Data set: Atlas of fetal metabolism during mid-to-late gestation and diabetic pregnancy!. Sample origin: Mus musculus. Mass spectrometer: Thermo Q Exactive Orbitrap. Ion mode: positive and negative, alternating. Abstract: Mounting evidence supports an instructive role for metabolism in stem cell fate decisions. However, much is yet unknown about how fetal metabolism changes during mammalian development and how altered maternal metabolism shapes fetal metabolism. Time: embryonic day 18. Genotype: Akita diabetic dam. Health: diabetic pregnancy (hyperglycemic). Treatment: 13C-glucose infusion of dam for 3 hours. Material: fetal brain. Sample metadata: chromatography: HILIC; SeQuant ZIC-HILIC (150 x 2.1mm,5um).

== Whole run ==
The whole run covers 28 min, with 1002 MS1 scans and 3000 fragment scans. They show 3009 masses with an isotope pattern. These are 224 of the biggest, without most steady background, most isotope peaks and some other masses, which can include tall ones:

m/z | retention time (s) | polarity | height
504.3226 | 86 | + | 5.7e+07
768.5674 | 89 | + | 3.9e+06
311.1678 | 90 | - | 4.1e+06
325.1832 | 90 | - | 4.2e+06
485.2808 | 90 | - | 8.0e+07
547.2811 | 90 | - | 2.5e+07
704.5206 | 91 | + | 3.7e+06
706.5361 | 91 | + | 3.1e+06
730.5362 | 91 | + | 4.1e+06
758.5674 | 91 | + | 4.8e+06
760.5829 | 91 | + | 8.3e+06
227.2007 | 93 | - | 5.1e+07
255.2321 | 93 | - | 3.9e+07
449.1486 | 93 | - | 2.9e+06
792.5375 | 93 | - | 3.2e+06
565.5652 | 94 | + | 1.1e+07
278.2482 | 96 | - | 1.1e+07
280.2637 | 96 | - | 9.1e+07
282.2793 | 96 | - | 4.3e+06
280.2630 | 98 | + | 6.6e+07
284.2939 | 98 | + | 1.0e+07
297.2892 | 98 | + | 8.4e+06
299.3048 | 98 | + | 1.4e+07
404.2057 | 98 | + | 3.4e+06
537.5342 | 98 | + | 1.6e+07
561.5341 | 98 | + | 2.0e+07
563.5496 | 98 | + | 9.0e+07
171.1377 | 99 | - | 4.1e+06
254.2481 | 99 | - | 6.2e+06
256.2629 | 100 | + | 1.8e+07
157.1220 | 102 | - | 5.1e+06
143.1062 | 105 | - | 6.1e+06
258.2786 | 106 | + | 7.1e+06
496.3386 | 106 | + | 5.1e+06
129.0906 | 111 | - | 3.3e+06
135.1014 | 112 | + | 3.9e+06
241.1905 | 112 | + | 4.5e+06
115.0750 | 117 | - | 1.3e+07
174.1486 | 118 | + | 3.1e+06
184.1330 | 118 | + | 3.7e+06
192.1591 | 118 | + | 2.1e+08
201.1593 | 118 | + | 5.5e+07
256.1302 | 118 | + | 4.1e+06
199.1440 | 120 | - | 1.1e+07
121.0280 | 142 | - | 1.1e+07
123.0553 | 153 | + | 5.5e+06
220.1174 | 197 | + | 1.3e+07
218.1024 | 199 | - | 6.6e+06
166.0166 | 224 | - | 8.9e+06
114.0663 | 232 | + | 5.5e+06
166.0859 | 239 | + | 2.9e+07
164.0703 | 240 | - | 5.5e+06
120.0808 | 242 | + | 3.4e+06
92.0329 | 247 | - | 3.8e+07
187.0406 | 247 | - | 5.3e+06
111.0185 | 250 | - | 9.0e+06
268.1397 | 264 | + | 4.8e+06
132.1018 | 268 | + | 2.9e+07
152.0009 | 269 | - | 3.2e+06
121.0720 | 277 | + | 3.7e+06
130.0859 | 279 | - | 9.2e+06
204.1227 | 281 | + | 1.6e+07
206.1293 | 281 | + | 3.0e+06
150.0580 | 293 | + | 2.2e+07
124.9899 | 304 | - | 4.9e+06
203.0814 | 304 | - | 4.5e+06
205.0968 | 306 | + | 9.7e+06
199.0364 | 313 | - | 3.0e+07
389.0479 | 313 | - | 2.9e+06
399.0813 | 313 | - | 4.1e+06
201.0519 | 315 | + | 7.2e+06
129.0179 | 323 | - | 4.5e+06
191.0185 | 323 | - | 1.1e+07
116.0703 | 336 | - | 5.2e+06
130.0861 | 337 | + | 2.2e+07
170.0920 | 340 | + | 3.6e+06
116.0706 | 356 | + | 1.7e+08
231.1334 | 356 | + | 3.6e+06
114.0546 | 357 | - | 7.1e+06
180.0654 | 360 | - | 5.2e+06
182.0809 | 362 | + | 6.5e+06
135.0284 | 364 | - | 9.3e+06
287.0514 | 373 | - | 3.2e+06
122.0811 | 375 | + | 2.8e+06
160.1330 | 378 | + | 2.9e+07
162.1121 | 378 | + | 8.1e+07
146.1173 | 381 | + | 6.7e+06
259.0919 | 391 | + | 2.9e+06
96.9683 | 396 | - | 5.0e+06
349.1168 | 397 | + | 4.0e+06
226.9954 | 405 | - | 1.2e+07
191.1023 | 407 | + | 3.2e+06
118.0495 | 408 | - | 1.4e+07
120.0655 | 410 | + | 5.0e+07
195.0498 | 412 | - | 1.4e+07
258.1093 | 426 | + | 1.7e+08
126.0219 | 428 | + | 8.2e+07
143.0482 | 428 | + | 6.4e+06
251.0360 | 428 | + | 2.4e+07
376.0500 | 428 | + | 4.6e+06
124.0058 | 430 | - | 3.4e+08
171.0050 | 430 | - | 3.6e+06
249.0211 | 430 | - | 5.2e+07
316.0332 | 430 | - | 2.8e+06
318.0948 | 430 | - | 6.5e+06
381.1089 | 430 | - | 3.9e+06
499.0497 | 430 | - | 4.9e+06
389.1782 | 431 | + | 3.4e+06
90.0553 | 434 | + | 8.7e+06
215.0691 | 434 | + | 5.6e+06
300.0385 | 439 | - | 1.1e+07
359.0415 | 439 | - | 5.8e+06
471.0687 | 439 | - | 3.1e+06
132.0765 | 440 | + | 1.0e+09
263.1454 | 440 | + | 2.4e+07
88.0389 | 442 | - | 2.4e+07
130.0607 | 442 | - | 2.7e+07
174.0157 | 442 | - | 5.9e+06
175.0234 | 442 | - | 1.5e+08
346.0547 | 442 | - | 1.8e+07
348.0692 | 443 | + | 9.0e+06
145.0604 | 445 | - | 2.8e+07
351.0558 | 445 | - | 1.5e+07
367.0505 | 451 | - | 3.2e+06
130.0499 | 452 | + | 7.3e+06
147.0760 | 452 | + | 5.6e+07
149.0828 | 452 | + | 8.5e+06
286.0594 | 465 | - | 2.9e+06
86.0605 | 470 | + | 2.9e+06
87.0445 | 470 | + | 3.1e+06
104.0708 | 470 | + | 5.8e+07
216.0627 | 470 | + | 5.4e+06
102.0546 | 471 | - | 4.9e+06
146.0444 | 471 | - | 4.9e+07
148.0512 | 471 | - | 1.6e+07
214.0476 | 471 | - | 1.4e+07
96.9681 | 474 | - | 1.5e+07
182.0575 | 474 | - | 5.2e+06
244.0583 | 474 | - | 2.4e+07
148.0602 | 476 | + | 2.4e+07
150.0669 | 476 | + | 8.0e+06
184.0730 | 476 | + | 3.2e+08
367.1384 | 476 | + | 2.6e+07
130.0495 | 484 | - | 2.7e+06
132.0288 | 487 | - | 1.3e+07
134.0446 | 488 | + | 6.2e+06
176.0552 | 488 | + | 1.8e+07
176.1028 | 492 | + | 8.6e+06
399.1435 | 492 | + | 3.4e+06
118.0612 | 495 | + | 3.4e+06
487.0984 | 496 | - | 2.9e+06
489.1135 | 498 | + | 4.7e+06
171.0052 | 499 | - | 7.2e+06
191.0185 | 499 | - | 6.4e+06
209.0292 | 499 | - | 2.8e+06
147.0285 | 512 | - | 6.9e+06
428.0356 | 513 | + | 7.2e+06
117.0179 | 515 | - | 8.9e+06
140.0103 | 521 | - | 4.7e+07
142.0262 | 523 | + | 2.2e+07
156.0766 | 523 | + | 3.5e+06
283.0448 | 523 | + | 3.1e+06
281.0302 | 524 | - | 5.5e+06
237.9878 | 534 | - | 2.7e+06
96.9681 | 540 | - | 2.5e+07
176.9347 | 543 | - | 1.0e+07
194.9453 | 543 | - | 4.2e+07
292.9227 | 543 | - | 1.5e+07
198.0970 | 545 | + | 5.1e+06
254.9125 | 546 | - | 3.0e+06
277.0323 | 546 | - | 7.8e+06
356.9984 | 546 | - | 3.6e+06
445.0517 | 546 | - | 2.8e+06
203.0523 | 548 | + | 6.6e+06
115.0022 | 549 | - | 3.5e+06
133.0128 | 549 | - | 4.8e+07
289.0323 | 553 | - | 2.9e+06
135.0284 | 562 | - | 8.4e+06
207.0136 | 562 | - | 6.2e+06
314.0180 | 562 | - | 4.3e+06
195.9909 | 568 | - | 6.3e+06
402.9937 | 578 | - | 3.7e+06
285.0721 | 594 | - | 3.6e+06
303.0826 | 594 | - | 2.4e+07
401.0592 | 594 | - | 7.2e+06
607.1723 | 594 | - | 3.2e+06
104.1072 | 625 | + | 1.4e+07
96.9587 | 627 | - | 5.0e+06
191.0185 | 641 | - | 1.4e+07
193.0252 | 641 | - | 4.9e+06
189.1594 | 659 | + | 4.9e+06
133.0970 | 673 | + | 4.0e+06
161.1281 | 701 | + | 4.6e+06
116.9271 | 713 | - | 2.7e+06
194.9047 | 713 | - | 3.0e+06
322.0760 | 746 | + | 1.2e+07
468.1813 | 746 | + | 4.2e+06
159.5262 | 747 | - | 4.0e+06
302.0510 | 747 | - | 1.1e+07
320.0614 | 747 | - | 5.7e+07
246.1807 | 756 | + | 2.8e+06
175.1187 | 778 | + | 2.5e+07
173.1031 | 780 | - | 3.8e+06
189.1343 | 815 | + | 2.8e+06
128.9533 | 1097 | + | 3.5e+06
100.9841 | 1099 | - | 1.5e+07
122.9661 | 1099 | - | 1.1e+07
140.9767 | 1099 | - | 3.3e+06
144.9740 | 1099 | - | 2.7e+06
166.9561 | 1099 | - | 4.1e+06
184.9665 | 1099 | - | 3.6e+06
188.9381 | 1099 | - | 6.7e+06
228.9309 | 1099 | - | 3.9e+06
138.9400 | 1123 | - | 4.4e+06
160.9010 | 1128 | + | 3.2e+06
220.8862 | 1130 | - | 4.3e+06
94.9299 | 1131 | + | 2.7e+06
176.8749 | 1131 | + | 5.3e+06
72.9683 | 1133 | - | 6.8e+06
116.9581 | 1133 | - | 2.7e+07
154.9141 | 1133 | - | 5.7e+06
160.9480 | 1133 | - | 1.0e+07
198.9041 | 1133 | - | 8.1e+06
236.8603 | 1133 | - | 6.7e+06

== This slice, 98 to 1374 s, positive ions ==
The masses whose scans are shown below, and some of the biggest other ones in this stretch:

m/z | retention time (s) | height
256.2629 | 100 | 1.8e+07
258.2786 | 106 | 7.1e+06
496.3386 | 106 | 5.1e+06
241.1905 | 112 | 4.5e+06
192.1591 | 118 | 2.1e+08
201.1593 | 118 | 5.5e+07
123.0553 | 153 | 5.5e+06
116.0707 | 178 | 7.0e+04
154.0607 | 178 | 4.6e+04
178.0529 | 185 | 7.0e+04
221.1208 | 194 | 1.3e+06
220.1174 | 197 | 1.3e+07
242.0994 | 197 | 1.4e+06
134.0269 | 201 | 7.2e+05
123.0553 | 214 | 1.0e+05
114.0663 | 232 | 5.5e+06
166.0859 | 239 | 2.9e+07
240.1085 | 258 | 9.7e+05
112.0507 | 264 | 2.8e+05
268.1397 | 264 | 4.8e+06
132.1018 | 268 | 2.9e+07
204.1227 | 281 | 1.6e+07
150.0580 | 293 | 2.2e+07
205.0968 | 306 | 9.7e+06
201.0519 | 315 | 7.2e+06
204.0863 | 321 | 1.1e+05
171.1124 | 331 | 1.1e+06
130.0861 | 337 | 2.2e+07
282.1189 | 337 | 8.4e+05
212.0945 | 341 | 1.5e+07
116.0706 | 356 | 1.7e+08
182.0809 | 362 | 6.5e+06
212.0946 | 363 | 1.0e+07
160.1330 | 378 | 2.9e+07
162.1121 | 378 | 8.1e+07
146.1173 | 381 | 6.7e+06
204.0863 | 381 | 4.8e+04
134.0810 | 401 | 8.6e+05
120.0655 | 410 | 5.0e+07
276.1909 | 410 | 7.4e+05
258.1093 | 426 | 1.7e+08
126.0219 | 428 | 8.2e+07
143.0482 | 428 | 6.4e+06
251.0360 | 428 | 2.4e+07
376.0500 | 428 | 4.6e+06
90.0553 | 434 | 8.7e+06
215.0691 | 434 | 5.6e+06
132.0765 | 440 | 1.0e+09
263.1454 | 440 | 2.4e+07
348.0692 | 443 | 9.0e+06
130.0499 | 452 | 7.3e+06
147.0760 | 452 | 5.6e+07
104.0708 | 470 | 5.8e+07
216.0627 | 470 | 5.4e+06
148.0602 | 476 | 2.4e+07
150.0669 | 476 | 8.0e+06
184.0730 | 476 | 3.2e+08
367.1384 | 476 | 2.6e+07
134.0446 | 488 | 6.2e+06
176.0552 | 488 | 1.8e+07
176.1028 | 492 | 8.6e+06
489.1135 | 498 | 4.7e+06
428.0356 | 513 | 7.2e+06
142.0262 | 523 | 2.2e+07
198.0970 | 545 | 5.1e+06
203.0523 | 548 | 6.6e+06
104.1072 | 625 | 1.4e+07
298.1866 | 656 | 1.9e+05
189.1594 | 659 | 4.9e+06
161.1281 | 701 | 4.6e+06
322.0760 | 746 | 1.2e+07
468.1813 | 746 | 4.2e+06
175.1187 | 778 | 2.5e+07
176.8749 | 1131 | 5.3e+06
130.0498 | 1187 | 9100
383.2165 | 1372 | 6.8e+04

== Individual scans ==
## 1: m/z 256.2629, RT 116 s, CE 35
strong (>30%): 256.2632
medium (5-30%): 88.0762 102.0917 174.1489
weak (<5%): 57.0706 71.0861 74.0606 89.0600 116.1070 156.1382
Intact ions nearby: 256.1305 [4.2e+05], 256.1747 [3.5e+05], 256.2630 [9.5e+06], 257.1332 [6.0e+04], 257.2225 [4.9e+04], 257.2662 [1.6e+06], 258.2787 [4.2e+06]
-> The ion is C16H34NO+. Class: Fatty Acyls. May be an in-source fragment.
Peak formulas, by exact mass: 57.0706 = C4H9+ loss of C12H25NO; 71.0861 = C5H11+ loss of C11H23NO; 74.0606 = C3H8NO+ loss of C13H26; 88.0762 = C4H10NO+ loss of C12H24; 102.0917 = C5H12NO+ loss of C11H22; 116.1070 = C6H14NO+ loss of C10H20; 156.1382 = C9H18NO+ loss of C7H16; 256.2632 = C16H34NO+ (precursor)

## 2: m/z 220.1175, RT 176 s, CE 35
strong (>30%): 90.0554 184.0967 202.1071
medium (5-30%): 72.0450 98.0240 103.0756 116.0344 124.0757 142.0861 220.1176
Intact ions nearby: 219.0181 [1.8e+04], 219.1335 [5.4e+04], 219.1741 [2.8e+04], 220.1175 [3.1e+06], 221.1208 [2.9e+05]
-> C9H17NO5, seen as [M+H]+. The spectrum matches pantothenic acid, CC(C)(CO)C(O)C(=O)NCCC(=O)O (MSI level 2). Compound class: Organic oxygen compounds / Organooxygen compounds.
Peak formulas, by exact mass: 72.0450 = C3H6NO+ loss of C6H12O4; 90.0554 = C3H8NO2+ loss of C6H10O3; 98.0240 = C4H4NO2+; 103.0756 = C5H11O2+ from *C(O)C(C)(C)CO; 116.0344 = C4H6NO3+ from *C(=O)NCCC(=O)O; 124.0757 = C7H10NO+; 142.0861 = C7H12NO2+ loss of C2H6O3; 184.0967 = C9H14NO3+ loss of 2 H2O; 202.1071 = C9H16NO4+ loss of H2O; 220.1176 = C9H18NO5+ (precursor)

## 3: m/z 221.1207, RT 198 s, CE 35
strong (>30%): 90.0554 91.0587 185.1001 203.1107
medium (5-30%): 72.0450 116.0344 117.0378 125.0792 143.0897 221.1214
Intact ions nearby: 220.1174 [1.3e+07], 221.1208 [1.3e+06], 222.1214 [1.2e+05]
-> The ion is C9H18NO5+. The selected precursor is its M+1 isotope peak.

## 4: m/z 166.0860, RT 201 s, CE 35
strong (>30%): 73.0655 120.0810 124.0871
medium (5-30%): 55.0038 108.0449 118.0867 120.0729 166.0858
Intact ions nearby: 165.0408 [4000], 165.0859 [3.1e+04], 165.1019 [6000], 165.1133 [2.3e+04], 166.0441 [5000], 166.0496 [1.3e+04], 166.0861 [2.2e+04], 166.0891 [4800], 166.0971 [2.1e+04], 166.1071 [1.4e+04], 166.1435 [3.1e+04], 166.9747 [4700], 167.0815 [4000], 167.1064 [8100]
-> Ion C9H12NO2+, likely [M+H]+ of C9H11NO2; structure open. The spectrum may be mixed.
Chance of each structure for C9H11NO2 [M+H]+: Phenylalanine, NC(Cc1ccccc1)C(=O)O 0.46; other 0.54
Peak formulas, by exact mass: 73.0655 = C4H9O+ loss of C5H3NO; 108.0449 = C6H6NO+ loss of C3H6O; 120.0810 = C8H10N+ loss of CH2O2; 166.0858 = C9H12NO2+ (precursor)

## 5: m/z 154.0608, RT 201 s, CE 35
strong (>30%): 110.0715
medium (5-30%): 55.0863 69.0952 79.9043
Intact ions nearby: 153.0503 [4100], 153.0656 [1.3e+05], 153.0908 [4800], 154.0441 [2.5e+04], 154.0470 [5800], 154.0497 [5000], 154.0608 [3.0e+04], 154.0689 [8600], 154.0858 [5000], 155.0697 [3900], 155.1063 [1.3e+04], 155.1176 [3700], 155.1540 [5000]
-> Ion C6H8N3O2+, likely [M+H]+ of C6H7N3O2; structure open. The spectrum may be mixed.
Peak formulas, by exact mass: 110.0715 = C5H8N3+ loss of CO2

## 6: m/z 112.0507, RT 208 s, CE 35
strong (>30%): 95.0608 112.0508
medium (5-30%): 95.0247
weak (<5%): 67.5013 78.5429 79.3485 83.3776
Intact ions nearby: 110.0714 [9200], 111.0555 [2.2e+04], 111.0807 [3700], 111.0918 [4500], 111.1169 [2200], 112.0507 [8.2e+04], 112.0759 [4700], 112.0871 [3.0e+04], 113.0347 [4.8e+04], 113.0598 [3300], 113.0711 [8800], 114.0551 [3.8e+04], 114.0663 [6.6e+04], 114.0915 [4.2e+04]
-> The ion is C4H6N3O+. A better scan would help confirm this.

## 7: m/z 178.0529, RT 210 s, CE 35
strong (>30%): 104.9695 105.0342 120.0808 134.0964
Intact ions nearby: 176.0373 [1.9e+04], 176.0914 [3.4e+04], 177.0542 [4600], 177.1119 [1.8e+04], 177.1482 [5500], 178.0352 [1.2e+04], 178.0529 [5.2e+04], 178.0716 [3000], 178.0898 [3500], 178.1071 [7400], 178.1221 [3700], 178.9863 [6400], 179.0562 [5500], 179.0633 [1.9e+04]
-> Tentative composition C6H12NO3S+. A better scan would help confirm this. Much of the strong signal is not assigned to this ion.

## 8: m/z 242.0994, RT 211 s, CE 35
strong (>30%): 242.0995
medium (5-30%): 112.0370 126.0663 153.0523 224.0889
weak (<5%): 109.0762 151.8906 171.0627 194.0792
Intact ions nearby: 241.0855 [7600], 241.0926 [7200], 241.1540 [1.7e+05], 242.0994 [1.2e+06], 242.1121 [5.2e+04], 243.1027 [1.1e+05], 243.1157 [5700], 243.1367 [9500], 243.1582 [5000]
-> This mass peaks at the same time as that of scan 2, and together they fit one molecule, C9H17NO5, as [M+H]+ there and [M+Na]+ here. [M+Na]+ of C9H17NO5; best candidate, uncertain: pantothenic acid, CC(C)(CO)C(O)C(=O)NCCC(=O)O. Class: Organooxygen compounds.
Chance of each structure for C9H17NO5 [M+Na]+: pantothenic acid, CC(C)(CO)C(O)C(=O)NCCC(=O)O 0.68; CC(C)(CO)C(O)C(=O)OCCC(N)=O 0.05; 3-[(2,4-dihydroxy-4-methylpentanoyl)amino]propanoic acid, CC(C)(O)CC(O)C(=O)NCCC(=O)O 0.04; other 0.23
Peak formulas, by exact mass: 112.0370 = C3H7NNaO2+ loss of C6H10O3; 153.0523 = C6H10NaO3+ loss of C3H7NO2; 171.0627 = C6H12NaO4+ loss of C3H5NO; 194.0792 = C8H13NNaO3+ loss of CH4O2; 224.0889 = C9H15NNaO4+ loss of H2O; 242.0995 = C9H17NNaO5+ (precursor)

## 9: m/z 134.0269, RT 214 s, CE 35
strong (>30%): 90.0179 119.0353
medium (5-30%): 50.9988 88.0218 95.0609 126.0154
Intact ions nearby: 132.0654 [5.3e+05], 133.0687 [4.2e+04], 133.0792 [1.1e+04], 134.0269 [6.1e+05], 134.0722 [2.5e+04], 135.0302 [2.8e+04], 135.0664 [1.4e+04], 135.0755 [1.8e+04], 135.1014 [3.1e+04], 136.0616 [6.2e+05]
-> Tentative composition C4H8NO2S+. Much of the strong signal is not assigned to this ion.

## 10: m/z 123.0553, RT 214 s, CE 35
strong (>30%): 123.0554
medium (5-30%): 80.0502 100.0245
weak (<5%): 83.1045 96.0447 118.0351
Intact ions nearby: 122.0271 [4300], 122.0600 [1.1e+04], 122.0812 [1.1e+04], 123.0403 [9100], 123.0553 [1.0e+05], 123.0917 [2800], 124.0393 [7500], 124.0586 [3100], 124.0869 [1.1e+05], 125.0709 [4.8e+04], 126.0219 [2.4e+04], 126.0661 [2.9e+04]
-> Likely Nicotinamide, NC(=O)c1cccnc1 or a close isomer (C6H6N2O, [M+H]+).

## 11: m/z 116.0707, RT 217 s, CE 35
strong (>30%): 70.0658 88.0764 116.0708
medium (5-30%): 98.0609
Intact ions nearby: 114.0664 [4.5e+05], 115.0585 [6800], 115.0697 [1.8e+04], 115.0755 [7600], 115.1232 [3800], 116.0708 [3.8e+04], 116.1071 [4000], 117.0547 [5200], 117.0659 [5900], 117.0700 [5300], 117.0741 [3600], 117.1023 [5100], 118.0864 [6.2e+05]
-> The ion is C5H10NO2+.
Peak formulas, by exact mass: 70.0658 = C4H8N+ loss of CH2O2; 88.0764 = C4H10NO+ loss of CO; 98.0609 = C5H8NO+ loss of H2O; 116.0708 = C5H10NO2+ (precursor)

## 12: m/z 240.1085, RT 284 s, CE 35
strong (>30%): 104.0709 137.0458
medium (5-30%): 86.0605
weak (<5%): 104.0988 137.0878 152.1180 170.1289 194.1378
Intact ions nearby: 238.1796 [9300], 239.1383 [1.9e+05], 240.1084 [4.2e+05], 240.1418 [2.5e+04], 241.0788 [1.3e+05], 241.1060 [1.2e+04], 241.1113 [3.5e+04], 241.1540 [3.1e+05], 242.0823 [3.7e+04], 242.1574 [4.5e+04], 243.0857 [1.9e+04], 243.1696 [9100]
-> Ion C9H14N5O3+, likely [M+H]+ of C9H13N5O3; structure open. Class: Imidazopyrimidines.
Peak formulas, by exact mass: 86.0605 = C4H8NO+ loss of C5H6N4O2; 104.0709 = C4H10NO2+ loss of C5H4N4O; 137.0458 = C5H5N4O+ loss of C4H9NO2

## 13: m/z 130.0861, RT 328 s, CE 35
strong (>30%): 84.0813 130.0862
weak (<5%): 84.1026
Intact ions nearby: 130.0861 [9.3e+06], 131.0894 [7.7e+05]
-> Ion C6H12NO2+, likely [M+H]+ of C6H11NO2; structure open. Class: Carboxylic acids and derivatives.
Peak formulas, by exact mass: 84.0813 = C5H10N+ loss of CH2O2; 130.0862 = C6H12NO2+ (precursor)

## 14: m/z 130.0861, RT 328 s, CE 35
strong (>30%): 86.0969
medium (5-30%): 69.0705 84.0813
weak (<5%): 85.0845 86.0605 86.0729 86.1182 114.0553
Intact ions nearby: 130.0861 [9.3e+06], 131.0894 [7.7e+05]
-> The ion is C6H12NO2+.
Peak formulas, by exact mass: 69.0705 = C5H9+ loss of CH3NO2; 84.0813 = C5H10N+ loss of CH2O2; 86.0969 = C5H12N+ loss of CO2

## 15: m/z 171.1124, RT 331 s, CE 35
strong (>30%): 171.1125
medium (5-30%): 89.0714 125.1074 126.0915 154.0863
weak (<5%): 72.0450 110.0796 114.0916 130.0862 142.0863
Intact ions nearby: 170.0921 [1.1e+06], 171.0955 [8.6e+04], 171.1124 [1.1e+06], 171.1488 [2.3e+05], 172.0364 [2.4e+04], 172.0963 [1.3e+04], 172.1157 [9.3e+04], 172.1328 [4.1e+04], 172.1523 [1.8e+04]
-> The ion is C8H15N2O2+.
Chance of each structure for C8H14N2O2 [M+H]+: 1,5-diazecane-2,6-dione, O=C1CCCCNC(=O)CCN1 0.10; other 0.90
Peak formulas, by exact mass: 72.0450 = C3H6NO+ loss of C5H9NO; 89.0714 = C3H9N2O+ loss of C5H6O; 114.0916 = C6H12NO+ loss of C2H3NO; 125.1074 = C7H13N2+ loss of CH2O2; 126.0915 = C7H12NO+ loss of CH3NO; 130.0862 = C6H12NO2+ loss of C2H3N; 142.0863 = C7H12NO2+ loss of CH3N; 154.0863 = C8H12NO2+ loss of NH3; 171.1125 = C8H15N2O2+ (precursor)

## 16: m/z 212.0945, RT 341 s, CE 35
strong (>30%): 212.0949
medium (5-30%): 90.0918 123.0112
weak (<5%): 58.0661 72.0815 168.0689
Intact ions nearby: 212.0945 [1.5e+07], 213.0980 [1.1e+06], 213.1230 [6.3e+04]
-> The ion is C7H18NO4S+. Class: Organic sulfonic acids and derivatives.
Peak formulas, by exact mass: 58.0661 = C3H8N+ loss of C4H10O4S; 72.0815 = C4H10N+ loss of C3H8O4S; 90.0918 = C4H12NO+ loss of C3H6O3S; 123.0112 = C3H7O3S+ loss of C4H11NO; 168.0689 = C5H14NO3S+ loss of C2H4O; 212.0949 = C7H18NO4S+ (precursor)

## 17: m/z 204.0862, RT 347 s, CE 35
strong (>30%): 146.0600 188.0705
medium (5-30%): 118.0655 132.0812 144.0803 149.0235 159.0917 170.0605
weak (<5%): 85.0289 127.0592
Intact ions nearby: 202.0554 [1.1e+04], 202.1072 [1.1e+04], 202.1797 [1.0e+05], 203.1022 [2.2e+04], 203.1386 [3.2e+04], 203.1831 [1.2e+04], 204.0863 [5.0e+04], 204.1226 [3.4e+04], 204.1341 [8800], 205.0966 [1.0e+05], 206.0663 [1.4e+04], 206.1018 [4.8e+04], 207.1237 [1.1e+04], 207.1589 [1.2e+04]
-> Tentative composition C8H14NO5+. This ion alone may not settle the call. Much of the strong signal is not assigned to this ion.

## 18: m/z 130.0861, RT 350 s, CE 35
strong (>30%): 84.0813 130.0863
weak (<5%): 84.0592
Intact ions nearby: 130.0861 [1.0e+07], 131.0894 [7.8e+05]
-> The ion is C6H12NO2+.
Peak formulas, by exact mass: 84.0813 = C5H10N+ loss of CH2O2; 130.0863 = C6H12NO2+ (precursor)

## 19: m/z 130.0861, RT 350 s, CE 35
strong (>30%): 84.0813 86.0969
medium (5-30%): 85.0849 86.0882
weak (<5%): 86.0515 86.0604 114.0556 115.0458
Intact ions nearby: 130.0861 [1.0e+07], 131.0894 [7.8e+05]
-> The ion is C6H12NO2+.
Peak formulas, by exact mass: 84.0813 = C5H10N+ loss of CH2O2; 86.0969 = C5H12N+ loss of CO2; 114.0556 = C5H8NO2+ loss of CH4

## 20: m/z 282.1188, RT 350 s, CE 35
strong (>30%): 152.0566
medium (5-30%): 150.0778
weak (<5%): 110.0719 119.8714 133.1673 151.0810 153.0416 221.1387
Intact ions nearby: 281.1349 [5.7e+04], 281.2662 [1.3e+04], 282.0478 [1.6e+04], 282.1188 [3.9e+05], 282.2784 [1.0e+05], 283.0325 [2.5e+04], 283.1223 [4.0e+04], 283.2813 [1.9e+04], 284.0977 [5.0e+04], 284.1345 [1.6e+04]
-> Ion C11H16N5O4+, likely [M+H]+ of C11H15N5O4; structure open.
Peak formulas, by exact mass: 110.0719 = C5H8N3+ loss of C6H8N2O4; 150.0778 = C6H8N5+ loss of C5H8O4; 152.0566 = C5H6N5O+ loss of C6H10O3

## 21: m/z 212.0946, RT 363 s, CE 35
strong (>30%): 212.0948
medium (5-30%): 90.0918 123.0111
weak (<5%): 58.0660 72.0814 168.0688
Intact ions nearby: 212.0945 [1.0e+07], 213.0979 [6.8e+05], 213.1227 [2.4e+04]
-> The ion is C7H18NO4S+. Class: Organic sulfonic acids and derivatives.
Peak formulas, by exact mass: 58.0660 = C3H8N+ loss of C4H10O4S; 72.0814 = C4H10N+ loss of C3H8O4S; 90.0918 = C4H12NO+ loss of C3H6O3S; 123.0111 = C3H7O3S+ loss of C4H11NO; 168.0688 = C5H14NO3S+ loss of C2H4O; 212.0948 = C7H18NO4S+ (precursor)

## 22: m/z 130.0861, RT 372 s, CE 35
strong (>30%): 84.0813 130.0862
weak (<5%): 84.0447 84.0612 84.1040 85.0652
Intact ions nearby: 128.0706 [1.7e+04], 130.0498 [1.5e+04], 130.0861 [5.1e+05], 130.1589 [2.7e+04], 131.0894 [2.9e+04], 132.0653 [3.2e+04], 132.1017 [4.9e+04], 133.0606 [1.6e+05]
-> Ion C6H12NO2+, likely [M+H]+ of C6H11NO2; structure open. Class: Carboxylic acids and derivatives.
Chance of each structure for C6H11NO2 [M+H]+: Pipecolic acid, O=C(O)C1CCCCN1 0.31; other 0.69
Peak formulas, by exact mass: 84.0813 = C5H10N+ loss of CH2O2; 130.0862 = C6H12NO2+ (precursor)

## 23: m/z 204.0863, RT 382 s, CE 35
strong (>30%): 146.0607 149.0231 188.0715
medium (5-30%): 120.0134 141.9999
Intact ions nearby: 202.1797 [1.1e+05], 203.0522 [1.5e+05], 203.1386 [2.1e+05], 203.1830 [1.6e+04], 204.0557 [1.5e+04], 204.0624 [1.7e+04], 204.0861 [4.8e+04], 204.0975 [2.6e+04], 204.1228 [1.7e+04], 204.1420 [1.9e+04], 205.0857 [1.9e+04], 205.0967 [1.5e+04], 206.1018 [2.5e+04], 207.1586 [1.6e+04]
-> Tentative composition C8H14NO5+. This ion alone may not settle the call. Much of the strong signal is not assigned to this ion. The spectrum may be mixed.

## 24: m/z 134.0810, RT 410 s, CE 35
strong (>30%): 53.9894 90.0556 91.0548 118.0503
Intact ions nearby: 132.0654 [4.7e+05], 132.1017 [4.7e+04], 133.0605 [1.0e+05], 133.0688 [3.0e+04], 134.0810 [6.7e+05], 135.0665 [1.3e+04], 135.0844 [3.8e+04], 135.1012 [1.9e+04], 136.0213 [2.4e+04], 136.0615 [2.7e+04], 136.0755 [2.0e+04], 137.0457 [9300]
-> The ion is C5H12NO3+.
Chance of each structure for C5H11NO3 [M+H]+: 2-(1-hydroxyethylamino)propanoic acid, CC(O)NC(C)C(=O)O 0.07; 2-[1-hydroxyethyl(methyl)amino]acetic acid, CC(O)N(C)CC(=O)O 0.04; other 0.89
Peak formulas, by exact mass: 90.0556 = C3H8NO2+ loss of C2H4O; 118.0503 = C4H8NO3+ loss of CH4

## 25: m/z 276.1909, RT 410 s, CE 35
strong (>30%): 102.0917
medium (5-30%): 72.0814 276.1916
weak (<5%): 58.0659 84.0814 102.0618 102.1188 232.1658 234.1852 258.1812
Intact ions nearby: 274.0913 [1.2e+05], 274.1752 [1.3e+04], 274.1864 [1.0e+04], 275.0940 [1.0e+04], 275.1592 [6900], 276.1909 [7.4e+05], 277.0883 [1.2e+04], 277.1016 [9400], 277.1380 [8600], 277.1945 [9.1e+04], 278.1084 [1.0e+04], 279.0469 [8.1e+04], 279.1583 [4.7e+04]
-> Ion C12H26N3O4+, likely [M+H]+ of C12H25N3O4; structure open. Class: Carboxylic acids and derivatives.
Peak formulas, by exact mass: 72.0814 = C4H10N+; 102.0917 = C5H12NO+ loss of C7H14N2O3; 276.1916 = C12H26N3O4+ (precursor)

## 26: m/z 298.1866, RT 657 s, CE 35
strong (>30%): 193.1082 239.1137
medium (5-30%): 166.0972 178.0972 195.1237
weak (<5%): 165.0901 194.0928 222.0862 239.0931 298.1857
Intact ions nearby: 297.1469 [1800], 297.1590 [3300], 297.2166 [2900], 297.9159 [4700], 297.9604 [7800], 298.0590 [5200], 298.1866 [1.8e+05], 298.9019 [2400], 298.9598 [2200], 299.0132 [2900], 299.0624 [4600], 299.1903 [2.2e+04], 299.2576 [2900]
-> Tentative composition C13H24N5O3+. Class: Carboxylic acids and derivatives.
Chance of each structure for C13H24N5O3 [M]+: Diphthamide, C[N+](C)(C)C(CCc1nc(CC(N)C(=O)O)c[nH]1)C(N)=O 0.26; other 0.74
Peak formulas, by exact mass: 166.0972 = C8H12N3O+ loss of C5H12N2O2; 178.0972 = C9H12N3O+ loss of C4H12N2O2; 193.1082 = C9H13N4O+ loss of C4H11NO2; 195.1237 = C9H15N4O+ loss of C4H9NO2; 239.1137 = C10H15N4O3+ loss of C3H9N; 298.1857 = C13H24N5O3+ (precursor)

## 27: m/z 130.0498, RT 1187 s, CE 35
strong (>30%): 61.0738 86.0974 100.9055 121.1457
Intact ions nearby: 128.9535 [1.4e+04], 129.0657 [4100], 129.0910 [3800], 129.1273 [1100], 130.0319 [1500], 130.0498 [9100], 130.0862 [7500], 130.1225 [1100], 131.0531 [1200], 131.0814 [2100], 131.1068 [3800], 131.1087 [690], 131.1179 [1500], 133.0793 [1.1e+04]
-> Tentative composition C5H8NO3+. Much of the strong signal is not assigned to this ion. The spectrum may be mixed.

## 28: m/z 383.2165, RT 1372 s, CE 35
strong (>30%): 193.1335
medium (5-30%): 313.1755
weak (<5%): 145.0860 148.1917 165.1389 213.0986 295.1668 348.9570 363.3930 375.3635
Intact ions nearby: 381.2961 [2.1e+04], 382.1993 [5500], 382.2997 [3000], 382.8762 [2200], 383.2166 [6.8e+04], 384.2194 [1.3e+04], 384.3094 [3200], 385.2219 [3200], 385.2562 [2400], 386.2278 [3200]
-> Candidate ion formulas, none certain: C19H31N2O6+ 0.64. If right, neutral C19H30N2O6, [M+H]+. Assuming C19H31N2O6+: fragment formulas: 313.1755 C15H25N2O5+, 193.1335 C11H17N2O+.

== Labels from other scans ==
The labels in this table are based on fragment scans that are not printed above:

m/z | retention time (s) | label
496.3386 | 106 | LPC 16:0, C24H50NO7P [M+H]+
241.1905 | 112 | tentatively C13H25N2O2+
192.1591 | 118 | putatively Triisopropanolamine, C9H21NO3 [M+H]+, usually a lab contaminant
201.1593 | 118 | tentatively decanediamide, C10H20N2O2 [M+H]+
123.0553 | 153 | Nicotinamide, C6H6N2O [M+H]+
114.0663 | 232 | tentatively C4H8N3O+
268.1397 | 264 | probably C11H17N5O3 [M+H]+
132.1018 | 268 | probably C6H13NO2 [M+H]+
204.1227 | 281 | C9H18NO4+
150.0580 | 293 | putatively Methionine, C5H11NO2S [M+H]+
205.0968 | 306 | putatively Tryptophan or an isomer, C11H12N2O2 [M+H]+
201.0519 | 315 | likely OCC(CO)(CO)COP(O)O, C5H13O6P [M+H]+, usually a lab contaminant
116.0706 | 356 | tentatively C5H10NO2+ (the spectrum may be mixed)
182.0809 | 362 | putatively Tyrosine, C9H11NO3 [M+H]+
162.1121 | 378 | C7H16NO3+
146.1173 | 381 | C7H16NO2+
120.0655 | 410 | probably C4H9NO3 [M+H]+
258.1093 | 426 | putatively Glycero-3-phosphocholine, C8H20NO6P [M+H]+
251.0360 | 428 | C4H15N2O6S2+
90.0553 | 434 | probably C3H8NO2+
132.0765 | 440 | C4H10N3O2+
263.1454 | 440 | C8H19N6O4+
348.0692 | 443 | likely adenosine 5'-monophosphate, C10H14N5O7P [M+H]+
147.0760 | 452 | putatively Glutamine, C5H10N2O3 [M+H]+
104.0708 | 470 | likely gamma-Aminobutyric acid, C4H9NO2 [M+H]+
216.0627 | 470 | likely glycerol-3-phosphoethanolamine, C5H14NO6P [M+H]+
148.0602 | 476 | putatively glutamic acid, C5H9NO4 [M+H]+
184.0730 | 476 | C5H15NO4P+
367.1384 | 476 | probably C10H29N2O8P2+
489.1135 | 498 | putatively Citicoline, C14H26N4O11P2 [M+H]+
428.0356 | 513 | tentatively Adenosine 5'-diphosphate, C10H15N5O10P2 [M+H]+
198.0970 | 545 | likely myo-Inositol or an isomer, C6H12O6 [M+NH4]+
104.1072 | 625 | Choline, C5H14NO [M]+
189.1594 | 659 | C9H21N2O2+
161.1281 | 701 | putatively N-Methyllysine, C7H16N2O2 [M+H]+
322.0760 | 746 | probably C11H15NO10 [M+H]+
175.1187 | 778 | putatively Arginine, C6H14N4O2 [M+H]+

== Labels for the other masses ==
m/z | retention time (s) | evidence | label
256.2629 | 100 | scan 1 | C16H34NO+
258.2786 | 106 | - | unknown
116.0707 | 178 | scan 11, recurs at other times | C5H10NO2+ (perhaps background, or a peak's tail)
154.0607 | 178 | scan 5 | probably C6H7N3O2 [M+H]+ (the spectrum may be mixed)
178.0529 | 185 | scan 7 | tentatively C6H12NO3S+ (the spectrum may be mixed)
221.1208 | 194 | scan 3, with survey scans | probably an isotope peak of 220.1174
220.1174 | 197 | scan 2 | putatively pantothenic acid, C9H17NO5 [M+H]+
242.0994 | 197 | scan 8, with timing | probably [M+Na]+ of the molecule that gives 220.1174 (putatively pantothenic acid)
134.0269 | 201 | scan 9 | tentatively C4H8NO2S+ (the spectrum may be mixed)
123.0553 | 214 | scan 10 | likely Nicotinamide or an isomer, C6H6N2O [M+H]+
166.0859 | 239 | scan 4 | probably C9H11NO2 [M+H]+ (the spectrum may be mixed)
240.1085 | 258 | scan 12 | probably C9H13N5O3 [M+H]+
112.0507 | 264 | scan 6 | probably C4H6N3O+
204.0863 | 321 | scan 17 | tentatively C8H14NO5+ (the spectrum may be mixed)
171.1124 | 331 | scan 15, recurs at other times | C8H15N2O2+ (perhaps background, or a peak's tail)
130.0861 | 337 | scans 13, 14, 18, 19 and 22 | probably C6H11NO2 [M+H]+
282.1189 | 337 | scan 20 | probably C11H15N5O4 [M+H]+
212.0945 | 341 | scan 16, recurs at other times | C7H18NO4S+ (perhaps background, or a peak's tail)
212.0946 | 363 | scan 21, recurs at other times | C7H18NO4S+ (perhaps background, or a peak's tail)
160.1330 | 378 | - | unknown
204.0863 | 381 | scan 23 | tentatively C8H14NO5+ (the spectrum may be mixed)
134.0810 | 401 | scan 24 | C5H12NO3+
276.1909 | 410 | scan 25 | probably C12H25N3O4 [M+H]+
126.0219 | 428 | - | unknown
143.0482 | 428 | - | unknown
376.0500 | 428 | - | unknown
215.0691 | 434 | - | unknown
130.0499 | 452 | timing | probably [M+H-NH3]+ of the molecule that gives 147.0760 (putatively Glutamine)
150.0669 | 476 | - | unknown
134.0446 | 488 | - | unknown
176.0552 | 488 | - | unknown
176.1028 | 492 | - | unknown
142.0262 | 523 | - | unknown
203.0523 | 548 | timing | probably [M+Na]+ of the molecule that gives 198.0970 (likely myo-Inositol or an isomer)
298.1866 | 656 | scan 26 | tentatively C13H24N5O3+
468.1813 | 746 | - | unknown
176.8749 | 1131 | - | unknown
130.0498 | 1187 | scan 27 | tentatively C5H8NO3+ (the spectrum may be mixed)
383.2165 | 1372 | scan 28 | unknown

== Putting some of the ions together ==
- At 197 s, 2 masses probably come from one molecule, putatively pantothenic acid (C9H17NO5): 220.1174 [M+H]+ and 242.0994 [M+Na]+.
- At 452 s, 2 masses probably come from one molecule, putatively Glutamine (C5H10N2O3): 147.0760 [M+H]+ and 130.0499 [M+H-NH3]+.
- At 545 s, 2 masses probably come from one molecule, likely myo-Inositol or an isomer (C6H12O6): 198.0970 [M+NH4]+ and 203.0523 [M+Na]+.